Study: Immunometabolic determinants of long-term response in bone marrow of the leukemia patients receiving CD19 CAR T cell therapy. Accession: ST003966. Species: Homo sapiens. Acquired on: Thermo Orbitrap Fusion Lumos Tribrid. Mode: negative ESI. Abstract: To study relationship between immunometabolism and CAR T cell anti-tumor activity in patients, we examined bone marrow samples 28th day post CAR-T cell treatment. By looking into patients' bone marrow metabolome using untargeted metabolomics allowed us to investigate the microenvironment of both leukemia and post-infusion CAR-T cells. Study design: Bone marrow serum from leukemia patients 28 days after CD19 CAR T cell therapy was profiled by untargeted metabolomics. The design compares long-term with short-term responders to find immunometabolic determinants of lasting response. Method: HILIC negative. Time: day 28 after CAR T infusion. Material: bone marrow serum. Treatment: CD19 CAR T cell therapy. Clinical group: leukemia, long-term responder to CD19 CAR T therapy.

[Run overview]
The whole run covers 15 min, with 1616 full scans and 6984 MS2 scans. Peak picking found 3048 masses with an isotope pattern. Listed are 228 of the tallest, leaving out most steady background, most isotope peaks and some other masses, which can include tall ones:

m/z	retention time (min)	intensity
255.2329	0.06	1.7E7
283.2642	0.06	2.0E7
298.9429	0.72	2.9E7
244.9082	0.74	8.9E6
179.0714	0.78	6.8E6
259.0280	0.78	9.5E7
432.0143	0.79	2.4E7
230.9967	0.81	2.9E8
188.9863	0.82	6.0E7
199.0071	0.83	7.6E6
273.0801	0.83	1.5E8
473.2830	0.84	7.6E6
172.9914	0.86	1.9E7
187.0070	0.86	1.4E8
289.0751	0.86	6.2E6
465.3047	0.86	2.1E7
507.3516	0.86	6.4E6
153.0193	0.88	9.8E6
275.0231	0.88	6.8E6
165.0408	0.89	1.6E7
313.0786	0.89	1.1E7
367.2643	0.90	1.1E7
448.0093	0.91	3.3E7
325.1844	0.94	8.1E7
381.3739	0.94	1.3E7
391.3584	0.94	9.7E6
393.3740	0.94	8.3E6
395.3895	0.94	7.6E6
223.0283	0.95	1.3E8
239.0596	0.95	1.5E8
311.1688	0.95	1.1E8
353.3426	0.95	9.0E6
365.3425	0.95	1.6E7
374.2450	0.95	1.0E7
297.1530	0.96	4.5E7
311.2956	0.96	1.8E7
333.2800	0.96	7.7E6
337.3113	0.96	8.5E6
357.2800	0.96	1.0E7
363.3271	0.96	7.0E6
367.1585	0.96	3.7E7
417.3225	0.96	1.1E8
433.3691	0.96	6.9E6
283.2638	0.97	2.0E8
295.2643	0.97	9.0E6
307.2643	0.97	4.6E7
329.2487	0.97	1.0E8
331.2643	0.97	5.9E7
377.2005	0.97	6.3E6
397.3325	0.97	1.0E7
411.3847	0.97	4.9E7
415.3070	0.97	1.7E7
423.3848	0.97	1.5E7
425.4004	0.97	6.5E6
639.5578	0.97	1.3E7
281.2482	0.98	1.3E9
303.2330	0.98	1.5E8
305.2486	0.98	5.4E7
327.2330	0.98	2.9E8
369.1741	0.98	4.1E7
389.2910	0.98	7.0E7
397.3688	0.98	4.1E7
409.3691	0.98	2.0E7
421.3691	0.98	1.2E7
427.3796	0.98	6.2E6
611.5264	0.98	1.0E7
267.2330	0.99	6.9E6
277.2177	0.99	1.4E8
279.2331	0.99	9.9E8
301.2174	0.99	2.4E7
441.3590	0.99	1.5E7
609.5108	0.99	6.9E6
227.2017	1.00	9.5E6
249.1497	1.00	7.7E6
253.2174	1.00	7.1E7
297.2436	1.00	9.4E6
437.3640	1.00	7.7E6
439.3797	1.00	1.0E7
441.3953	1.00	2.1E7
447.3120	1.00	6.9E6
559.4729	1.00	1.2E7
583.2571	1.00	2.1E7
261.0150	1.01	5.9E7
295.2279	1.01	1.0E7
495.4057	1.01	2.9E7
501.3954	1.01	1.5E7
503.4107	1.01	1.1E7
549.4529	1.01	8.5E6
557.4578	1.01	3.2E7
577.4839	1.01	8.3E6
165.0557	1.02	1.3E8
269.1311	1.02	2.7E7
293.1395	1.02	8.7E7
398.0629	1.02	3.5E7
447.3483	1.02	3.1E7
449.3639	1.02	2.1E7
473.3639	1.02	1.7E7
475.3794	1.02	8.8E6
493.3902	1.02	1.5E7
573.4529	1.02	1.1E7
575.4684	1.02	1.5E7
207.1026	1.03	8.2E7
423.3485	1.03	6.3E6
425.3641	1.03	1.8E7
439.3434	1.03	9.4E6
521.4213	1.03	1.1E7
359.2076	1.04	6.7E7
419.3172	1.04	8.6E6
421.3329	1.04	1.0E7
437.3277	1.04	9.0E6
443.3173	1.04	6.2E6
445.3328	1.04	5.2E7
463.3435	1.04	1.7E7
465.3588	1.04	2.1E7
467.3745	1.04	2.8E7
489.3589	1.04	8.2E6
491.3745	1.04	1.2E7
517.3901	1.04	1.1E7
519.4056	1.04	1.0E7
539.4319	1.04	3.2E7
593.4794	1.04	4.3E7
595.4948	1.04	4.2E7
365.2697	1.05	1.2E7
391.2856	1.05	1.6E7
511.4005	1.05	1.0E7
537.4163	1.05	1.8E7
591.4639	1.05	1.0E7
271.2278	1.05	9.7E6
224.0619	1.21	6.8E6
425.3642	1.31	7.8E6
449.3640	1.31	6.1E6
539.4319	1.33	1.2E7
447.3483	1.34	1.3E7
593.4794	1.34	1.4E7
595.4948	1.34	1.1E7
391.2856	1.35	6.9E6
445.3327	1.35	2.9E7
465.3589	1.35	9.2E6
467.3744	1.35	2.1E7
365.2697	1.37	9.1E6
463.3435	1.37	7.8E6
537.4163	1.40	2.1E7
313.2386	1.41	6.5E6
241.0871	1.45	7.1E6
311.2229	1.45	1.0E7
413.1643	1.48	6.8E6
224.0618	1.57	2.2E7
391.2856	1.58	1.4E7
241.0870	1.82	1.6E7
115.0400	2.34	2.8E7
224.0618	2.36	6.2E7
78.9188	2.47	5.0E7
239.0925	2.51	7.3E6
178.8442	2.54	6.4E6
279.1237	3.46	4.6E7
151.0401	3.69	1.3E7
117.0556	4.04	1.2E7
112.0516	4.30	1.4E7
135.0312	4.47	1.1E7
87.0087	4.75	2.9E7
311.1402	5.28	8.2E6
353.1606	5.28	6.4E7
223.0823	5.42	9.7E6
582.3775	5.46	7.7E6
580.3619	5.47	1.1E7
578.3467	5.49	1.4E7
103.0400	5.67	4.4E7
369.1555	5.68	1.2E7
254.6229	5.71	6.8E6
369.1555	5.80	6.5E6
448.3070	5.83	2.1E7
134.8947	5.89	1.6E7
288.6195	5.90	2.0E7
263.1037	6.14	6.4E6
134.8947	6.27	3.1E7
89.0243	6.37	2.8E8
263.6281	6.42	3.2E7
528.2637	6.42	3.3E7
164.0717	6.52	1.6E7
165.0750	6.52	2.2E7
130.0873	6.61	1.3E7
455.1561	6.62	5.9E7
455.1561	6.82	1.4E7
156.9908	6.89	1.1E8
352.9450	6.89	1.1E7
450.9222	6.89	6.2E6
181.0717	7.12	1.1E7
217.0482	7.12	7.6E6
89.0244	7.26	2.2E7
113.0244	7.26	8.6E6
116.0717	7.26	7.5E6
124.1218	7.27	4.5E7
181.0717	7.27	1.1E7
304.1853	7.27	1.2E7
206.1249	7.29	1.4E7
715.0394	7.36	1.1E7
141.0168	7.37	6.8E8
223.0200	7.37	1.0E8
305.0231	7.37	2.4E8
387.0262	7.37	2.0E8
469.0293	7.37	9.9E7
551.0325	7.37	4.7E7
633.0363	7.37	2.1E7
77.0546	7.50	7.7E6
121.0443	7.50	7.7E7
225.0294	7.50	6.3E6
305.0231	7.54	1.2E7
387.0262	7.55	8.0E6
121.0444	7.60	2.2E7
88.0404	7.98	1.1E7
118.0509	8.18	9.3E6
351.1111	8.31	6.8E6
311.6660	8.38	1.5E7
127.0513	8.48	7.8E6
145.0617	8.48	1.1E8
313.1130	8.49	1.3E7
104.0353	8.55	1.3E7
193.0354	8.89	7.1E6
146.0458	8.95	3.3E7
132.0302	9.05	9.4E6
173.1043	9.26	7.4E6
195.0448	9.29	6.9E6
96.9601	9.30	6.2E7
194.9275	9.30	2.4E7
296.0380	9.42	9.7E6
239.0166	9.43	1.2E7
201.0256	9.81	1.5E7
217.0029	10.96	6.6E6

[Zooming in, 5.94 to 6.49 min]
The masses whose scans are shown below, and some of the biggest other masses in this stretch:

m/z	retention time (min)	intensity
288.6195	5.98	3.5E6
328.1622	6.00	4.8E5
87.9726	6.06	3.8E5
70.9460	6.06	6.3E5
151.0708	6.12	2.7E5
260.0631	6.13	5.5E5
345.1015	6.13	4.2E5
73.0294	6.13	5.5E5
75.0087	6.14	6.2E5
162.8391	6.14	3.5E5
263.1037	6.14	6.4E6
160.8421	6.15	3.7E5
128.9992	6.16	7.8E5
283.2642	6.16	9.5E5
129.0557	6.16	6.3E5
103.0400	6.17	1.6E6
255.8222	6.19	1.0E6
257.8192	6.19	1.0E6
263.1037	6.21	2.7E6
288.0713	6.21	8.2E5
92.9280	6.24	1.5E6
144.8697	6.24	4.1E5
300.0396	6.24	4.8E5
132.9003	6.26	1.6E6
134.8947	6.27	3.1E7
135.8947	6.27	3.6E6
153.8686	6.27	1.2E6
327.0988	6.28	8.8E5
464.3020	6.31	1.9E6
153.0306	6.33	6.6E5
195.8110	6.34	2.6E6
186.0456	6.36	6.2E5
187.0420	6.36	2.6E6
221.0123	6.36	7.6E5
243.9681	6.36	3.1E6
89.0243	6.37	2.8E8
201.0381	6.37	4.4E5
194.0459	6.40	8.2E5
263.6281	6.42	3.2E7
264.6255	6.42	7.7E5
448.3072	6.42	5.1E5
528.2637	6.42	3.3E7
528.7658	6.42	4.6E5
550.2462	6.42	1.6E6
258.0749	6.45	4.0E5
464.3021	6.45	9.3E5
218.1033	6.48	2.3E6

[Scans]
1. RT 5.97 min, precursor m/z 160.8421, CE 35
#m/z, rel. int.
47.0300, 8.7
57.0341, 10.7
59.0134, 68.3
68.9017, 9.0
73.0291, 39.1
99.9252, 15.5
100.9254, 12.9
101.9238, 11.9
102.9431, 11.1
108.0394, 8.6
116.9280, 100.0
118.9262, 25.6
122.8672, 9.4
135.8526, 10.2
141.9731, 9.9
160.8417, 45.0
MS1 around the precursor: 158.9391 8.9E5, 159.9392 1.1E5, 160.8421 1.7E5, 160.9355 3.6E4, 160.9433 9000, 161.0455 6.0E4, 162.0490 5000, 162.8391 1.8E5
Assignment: No annotation.

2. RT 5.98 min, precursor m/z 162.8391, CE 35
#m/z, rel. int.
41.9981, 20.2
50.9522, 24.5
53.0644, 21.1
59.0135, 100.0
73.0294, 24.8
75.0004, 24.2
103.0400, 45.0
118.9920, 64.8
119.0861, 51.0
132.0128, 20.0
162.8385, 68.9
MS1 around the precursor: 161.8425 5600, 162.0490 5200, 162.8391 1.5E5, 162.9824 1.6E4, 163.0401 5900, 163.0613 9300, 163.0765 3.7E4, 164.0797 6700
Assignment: Unassigned.

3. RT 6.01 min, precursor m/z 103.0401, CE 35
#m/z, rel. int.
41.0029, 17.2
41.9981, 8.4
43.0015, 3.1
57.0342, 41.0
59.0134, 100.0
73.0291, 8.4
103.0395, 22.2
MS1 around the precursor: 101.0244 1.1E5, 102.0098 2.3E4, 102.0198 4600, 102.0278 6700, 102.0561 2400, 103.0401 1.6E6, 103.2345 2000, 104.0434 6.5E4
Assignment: The ion is C4H7O3-.
Assigned peaks:
103.0395 = C4H7O3- (precursor)
73.0291 = C3H5O2- (loss of CH2O)
59.0134 = C2H3O2- (loss of C2H4O)
57.0342 = C3H5O- (loss of CH2O2)
41.0029 = C2HO- (loss of C2H6O2)

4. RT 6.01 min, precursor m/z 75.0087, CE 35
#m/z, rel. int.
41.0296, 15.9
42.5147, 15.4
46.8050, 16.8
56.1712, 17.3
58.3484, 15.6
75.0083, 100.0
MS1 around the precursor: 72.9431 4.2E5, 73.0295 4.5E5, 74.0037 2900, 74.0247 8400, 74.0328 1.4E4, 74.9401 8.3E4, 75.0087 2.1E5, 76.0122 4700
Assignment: The ion is C2H3O3-. This scan alone may not settle the call.

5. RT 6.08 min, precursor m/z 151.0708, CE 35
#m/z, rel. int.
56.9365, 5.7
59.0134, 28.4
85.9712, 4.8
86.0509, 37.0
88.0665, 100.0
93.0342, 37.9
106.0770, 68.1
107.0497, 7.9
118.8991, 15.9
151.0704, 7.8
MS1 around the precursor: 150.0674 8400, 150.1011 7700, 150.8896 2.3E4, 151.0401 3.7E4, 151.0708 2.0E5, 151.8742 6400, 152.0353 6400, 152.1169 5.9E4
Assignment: Fragments with one fitting formula: 59.0134 C2H3O2-.

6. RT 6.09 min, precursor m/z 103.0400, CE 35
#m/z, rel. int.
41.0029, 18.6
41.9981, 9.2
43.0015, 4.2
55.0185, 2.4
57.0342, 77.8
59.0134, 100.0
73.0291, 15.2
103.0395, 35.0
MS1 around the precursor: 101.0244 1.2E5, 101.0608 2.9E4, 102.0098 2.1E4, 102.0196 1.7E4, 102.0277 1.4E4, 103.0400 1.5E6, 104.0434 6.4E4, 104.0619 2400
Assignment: The ion is C4H7O3-.
Assigned peaks:
103.0395 = C4H7O3- (precursor)
73.0291 = C3H5O2- (loss of CH2O)
59.0134 = C2H3O2- (loss of C2H4O)
57.0342 = C3H5O- (loss of CH2O2)
41.0029 = C2HO- (loss of C2H6O2)

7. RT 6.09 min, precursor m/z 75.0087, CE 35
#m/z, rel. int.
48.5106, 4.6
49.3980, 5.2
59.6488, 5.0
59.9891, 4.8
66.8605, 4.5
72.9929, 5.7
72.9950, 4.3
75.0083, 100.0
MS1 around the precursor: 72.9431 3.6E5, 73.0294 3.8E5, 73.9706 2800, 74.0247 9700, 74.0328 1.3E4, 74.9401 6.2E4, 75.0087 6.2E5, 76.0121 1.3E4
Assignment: Ion C2H3O3-, likely [M-H]- of C2H4O3; structure open.

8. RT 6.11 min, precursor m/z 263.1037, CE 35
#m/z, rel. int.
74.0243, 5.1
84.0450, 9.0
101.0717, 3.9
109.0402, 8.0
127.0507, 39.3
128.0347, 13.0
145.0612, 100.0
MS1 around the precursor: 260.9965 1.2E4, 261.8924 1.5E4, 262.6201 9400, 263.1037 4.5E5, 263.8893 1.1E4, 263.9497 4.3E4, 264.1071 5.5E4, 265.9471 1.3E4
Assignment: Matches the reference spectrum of Phenylacetylglutamine. Formula C13H16N2O4, ion [M-H]-, structure N=C(O)CCC(N=C(O)Cc1ccccc1)C(=O)O.
Assigned peaks:
145.0612 = C5H9N2O3-
128.0347 = C5H6NO3-
127.0507 = C5H7N2O2-
109.0402 = C5H5N2O-
101.0717 = C4H9N2O-
84.0450 = C4H6NO-
74.0243 = C2H4NO2- glycinate

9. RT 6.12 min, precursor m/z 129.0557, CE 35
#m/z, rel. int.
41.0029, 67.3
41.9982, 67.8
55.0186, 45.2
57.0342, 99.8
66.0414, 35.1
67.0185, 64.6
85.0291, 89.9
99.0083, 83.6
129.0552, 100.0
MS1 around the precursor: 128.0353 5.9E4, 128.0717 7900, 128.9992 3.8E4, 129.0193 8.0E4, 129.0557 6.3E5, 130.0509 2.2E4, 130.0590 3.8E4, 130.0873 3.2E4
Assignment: The ion is C6H9O3-.
Assigned peaks:
129.0552 = C6H9O3- (precursor)
99.0083 = C4H3O3- (loss of C2H6)
85.0291 = C4H5O2- (loss of C2H4O)
67.0185 = C4H3O- (loss of C2H6O2)
57.0342 = C3H5O- (loss of C3H4O2)
55.0186 = C3H3O- (loss of C3H6O2)
41.0029 = C2HO- (loss of C4H8O2)

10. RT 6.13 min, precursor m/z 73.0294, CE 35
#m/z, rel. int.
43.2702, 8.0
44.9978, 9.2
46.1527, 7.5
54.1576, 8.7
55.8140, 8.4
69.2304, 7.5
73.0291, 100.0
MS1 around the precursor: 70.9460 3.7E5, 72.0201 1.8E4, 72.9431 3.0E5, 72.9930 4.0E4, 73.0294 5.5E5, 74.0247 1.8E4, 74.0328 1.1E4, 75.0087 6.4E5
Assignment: Best ion formula, uncertain: C3H5O2-. This scan alone may not settle the call.

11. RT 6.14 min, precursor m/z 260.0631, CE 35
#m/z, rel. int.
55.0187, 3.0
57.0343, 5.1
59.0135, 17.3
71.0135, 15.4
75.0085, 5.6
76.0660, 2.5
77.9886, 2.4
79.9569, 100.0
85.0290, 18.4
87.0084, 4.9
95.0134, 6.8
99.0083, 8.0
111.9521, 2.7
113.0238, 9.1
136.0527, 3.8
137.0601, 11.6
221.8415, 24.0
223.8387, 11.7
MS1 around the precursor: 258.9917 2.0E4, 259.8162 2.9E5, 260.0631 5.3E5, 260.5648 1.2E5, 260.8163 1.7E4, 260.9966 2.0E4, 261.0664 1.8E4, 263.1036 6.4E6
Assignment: Fragments with one fitting formula: 137.0601 C8H9O2-, 113.0238 C5H5O3-, 99.0083 C4H3O3-, 95.0134 C5H3O2-, 85.0290 C4H5O2-, 75.0085 C2H3O3-, 71.0135 C3H3O2-, 59.0135 C2H3O2-, 57.0343 C3H5O-.

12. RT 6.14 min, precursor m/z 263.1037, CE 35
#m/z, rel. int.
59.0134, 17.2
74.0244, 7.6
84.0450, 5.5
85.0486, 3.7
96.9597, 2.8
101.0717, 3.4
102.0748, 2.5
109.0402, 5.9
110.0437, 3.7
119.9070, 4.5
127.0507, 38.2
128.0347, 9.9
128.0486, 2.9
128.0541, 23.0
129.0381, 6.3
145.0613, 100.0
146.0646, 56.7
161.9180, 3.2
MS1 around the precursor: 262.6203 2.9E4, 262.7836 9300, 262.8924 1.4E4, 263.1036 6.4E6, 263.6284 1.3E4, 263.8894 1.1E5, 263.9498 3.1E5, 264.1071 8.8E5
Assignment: Best structure, with high confidence: Phenylacetylglutamine, NC(=O)CCC(NC(=O)Cc1ccccc1)C(=O)O (C13H16N2O4, [M-H]-).
Assigned peaks:
145.0613 = C5H9N2O3-
128.0347 = C5H6NO3-
127.0507 = C5H7N2O2-
109.0402 = C5H5N2O-
84.0450 = C4H6NO-
74.0244 = C2H4NO2- glycinate
59.0134 = C2H3O2- acetate or sugar cross-ring ion
Candidates for C13H16N2O4 [M-H]-, with the chance of each:
Phenylacetylglutamine, NC(=O)CCC(NC(=O)Cc1ccccc1)C(=O)O (0.97)
something else (0.03)

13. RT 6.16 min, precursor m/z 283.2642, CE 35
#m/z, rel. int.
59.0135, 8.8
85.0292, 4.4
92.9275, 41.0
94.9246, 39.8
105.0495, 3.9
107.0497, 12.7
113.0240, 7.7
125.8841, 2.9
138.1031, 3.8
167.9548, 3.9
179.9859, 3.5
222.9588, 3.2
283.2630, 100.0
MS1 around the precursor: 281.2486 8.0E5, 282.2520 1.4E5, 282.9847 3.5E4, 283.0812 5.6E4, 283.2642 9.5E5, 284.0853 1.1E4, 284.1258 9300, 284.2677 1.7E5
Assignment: Ion C18H35O2-, likely [M-H]- of C18H36O2; structure open.

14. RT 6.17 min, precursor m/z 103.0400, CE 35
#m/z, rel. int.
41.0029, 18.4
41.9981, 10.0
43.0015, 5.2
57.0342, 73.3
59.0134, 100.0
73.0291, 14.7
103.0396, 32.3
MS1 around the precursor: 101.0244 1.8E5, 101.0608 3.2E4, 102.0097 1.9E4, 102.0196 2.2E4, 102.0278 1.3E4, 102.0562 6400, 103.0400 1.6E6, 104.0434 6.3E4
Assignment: The ion is C4H7O3-.
Assigned peaks:
103.0396 = C4H7O3- (precursor)
73.0291 = C3H5O2- (loss of CH2O)
59.0134 = C2H3O2- (loss of C2H4O)
57.0342 = C3H5O- (loss of CH2O2)
41.0029 = C2HO- (loss of C2H6O2)

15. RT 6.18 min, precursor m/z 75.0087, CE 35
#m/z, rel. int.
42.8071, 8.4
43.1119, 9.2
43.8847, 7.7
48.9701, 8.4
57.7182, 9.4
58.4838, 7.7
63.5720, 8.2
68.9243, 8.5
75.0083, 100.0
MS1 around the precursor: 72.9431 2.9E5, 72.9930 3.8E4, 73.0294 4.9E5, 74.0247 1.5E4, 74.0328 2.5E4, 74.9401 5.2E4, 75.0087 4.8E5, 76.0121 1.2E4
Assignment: The ion is C2H3O3-. This scan alone may not settle the call.

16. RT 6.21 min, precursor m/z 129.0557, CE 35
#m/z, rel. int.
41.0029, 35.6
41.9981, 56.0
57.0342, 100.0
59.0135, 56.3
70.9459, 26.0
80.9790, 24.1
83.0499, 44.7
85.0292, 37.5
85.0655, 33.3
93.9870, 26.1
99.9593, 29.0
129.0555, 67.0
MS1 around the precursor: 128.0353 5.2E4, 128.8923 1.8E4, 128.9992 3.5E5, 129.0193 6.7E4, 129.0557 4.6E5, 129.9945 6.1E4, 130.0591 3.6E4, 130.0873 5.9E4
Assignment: The ion is C6H9O3-.
Assigned peaks:
129.0555 = C6H9O3- (precursor)
85.0655 = C5H9O- (loss of CO2)
85.0292 = C4H5O2- (loss of C2H4O)
83.0499 = C5H7O- (loss of CH2O2)
59.0135 = C2H3O2- (loss of C4H6O)
57.0342 = C3H5O- (loss of C3H4O2)
41.0029 = C2HO- (loss of C4H8O2)

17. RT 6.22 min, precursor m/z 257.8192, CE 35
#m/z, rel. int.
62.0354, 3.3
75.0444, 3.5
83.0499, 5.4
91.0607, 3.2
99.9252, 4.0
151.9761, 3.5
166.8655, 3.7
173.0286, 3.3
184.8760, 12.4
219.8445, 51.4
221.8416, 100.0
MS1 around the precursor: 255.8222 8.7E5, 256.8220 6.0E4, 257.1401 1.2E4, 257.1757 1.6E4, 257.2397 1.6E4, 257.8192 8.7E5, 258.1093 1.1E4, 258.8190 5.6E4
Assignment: Likely inorganic or metal-containing ion.

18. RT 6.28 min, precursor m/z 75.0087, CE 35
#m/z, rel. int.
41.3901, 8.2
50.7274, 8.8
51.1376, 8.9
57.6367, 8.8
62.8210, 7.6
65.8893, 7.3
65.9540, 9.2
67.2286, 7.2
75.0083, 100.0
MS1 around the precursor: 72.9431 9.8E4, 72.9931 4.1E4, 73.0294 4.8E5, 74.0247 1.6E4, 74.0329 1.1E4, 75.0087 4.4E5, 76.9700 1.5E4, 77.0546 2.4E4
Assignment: Best ion formula, uncertain: C2H3O3-. This scan alone may not settle the call.

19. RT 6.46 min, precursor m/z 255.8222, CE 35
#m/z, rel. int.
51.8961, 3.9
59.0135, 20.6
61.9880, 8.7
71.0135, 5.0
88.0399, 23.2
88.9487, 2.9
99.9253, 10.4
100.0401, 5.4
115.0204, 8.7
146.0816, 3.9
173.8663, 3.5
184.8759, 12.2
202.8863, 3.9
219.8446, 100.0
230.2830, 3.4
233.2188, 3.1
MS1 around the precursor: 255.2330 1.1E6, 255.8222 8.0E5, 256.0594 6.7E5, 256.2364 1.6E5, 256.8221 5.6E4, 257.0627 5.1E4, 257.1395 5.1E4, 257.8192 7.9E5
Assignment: Likely inorganic or metal-containing ion. This scan alone may not settle the call. The spectrum may be mixed.

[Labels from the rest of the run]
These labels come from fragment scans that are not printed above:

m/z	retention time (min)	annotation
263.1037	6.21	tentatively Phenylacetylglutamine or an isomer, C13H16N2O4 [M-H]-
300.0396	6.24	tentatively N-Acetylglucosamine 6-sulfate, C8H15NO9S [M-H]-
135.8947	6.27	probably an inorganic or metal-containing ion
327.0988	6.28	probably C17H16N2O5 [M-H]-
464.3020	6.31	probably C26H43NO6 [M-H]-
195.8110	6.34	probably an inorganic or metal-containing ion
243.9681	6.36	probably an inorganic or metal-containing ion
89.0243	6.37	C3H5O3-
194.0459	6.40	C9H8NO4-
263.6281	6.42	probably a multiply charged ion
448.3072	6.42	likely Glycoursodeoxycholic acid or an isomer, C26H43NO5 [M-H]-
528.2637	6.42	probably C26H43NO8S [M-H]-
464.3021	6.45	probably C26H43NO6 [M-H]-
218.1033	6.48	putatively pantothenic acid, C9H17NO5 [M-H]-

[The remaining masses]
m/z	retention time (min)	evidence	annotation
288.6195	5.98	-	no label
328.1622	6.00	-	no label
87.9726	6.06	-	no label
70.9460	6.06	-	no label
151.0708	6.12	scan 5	no label
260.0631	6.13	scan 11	no label
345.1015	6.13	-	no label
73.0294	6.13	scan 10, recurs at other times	tentatively C3H5O2- (perhaps background, or a peak's tail)
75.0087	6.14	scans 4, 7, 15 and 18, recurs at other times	probably C2H4O3 [M-H]- (perhaps background, or a peak's tail)
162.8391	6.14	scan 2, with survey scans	probably an isotope peak of 160.8421
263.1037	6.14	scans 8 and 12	putatively Phenylacetylglutamine, C13H16N2O4 [M-H]-
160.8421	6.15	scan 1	no label
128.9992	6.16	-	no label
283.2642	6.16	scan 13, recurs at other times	probably C18H36O2 [M-H]- (perhaps background, or a peak's tail)
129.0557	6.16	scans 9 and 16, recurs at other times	C6H9O3- (perhaps background, or a peak's tail)
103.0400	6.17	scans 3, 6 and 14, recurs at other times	C4H7O3- (perhaps background, or a peak's tail)
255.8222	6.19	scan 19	probably an inorganic or metal-containing ion
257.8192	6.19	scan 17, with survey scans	probably an isotope peak of 255.8222
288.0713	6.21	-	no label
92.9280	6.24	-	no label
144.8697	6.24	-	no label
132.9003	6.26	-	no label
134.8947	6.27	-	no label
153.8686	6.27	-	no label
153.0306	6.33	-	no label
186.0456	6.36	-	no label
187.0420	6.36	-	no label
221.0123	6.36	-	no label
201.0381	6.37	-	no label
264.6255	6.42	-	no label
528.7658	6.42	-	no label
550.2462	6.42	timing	probably [M+Na-2H]- of the molecule that gives 528.2637 (C26H43NO8S)
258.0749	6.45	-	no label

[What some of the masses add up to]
- At 6.42 min, 2 masses probably come from one molecule, C26H43NO8S: 528.2637 [M-H]- and 550.2462 [M+Na-2H]-.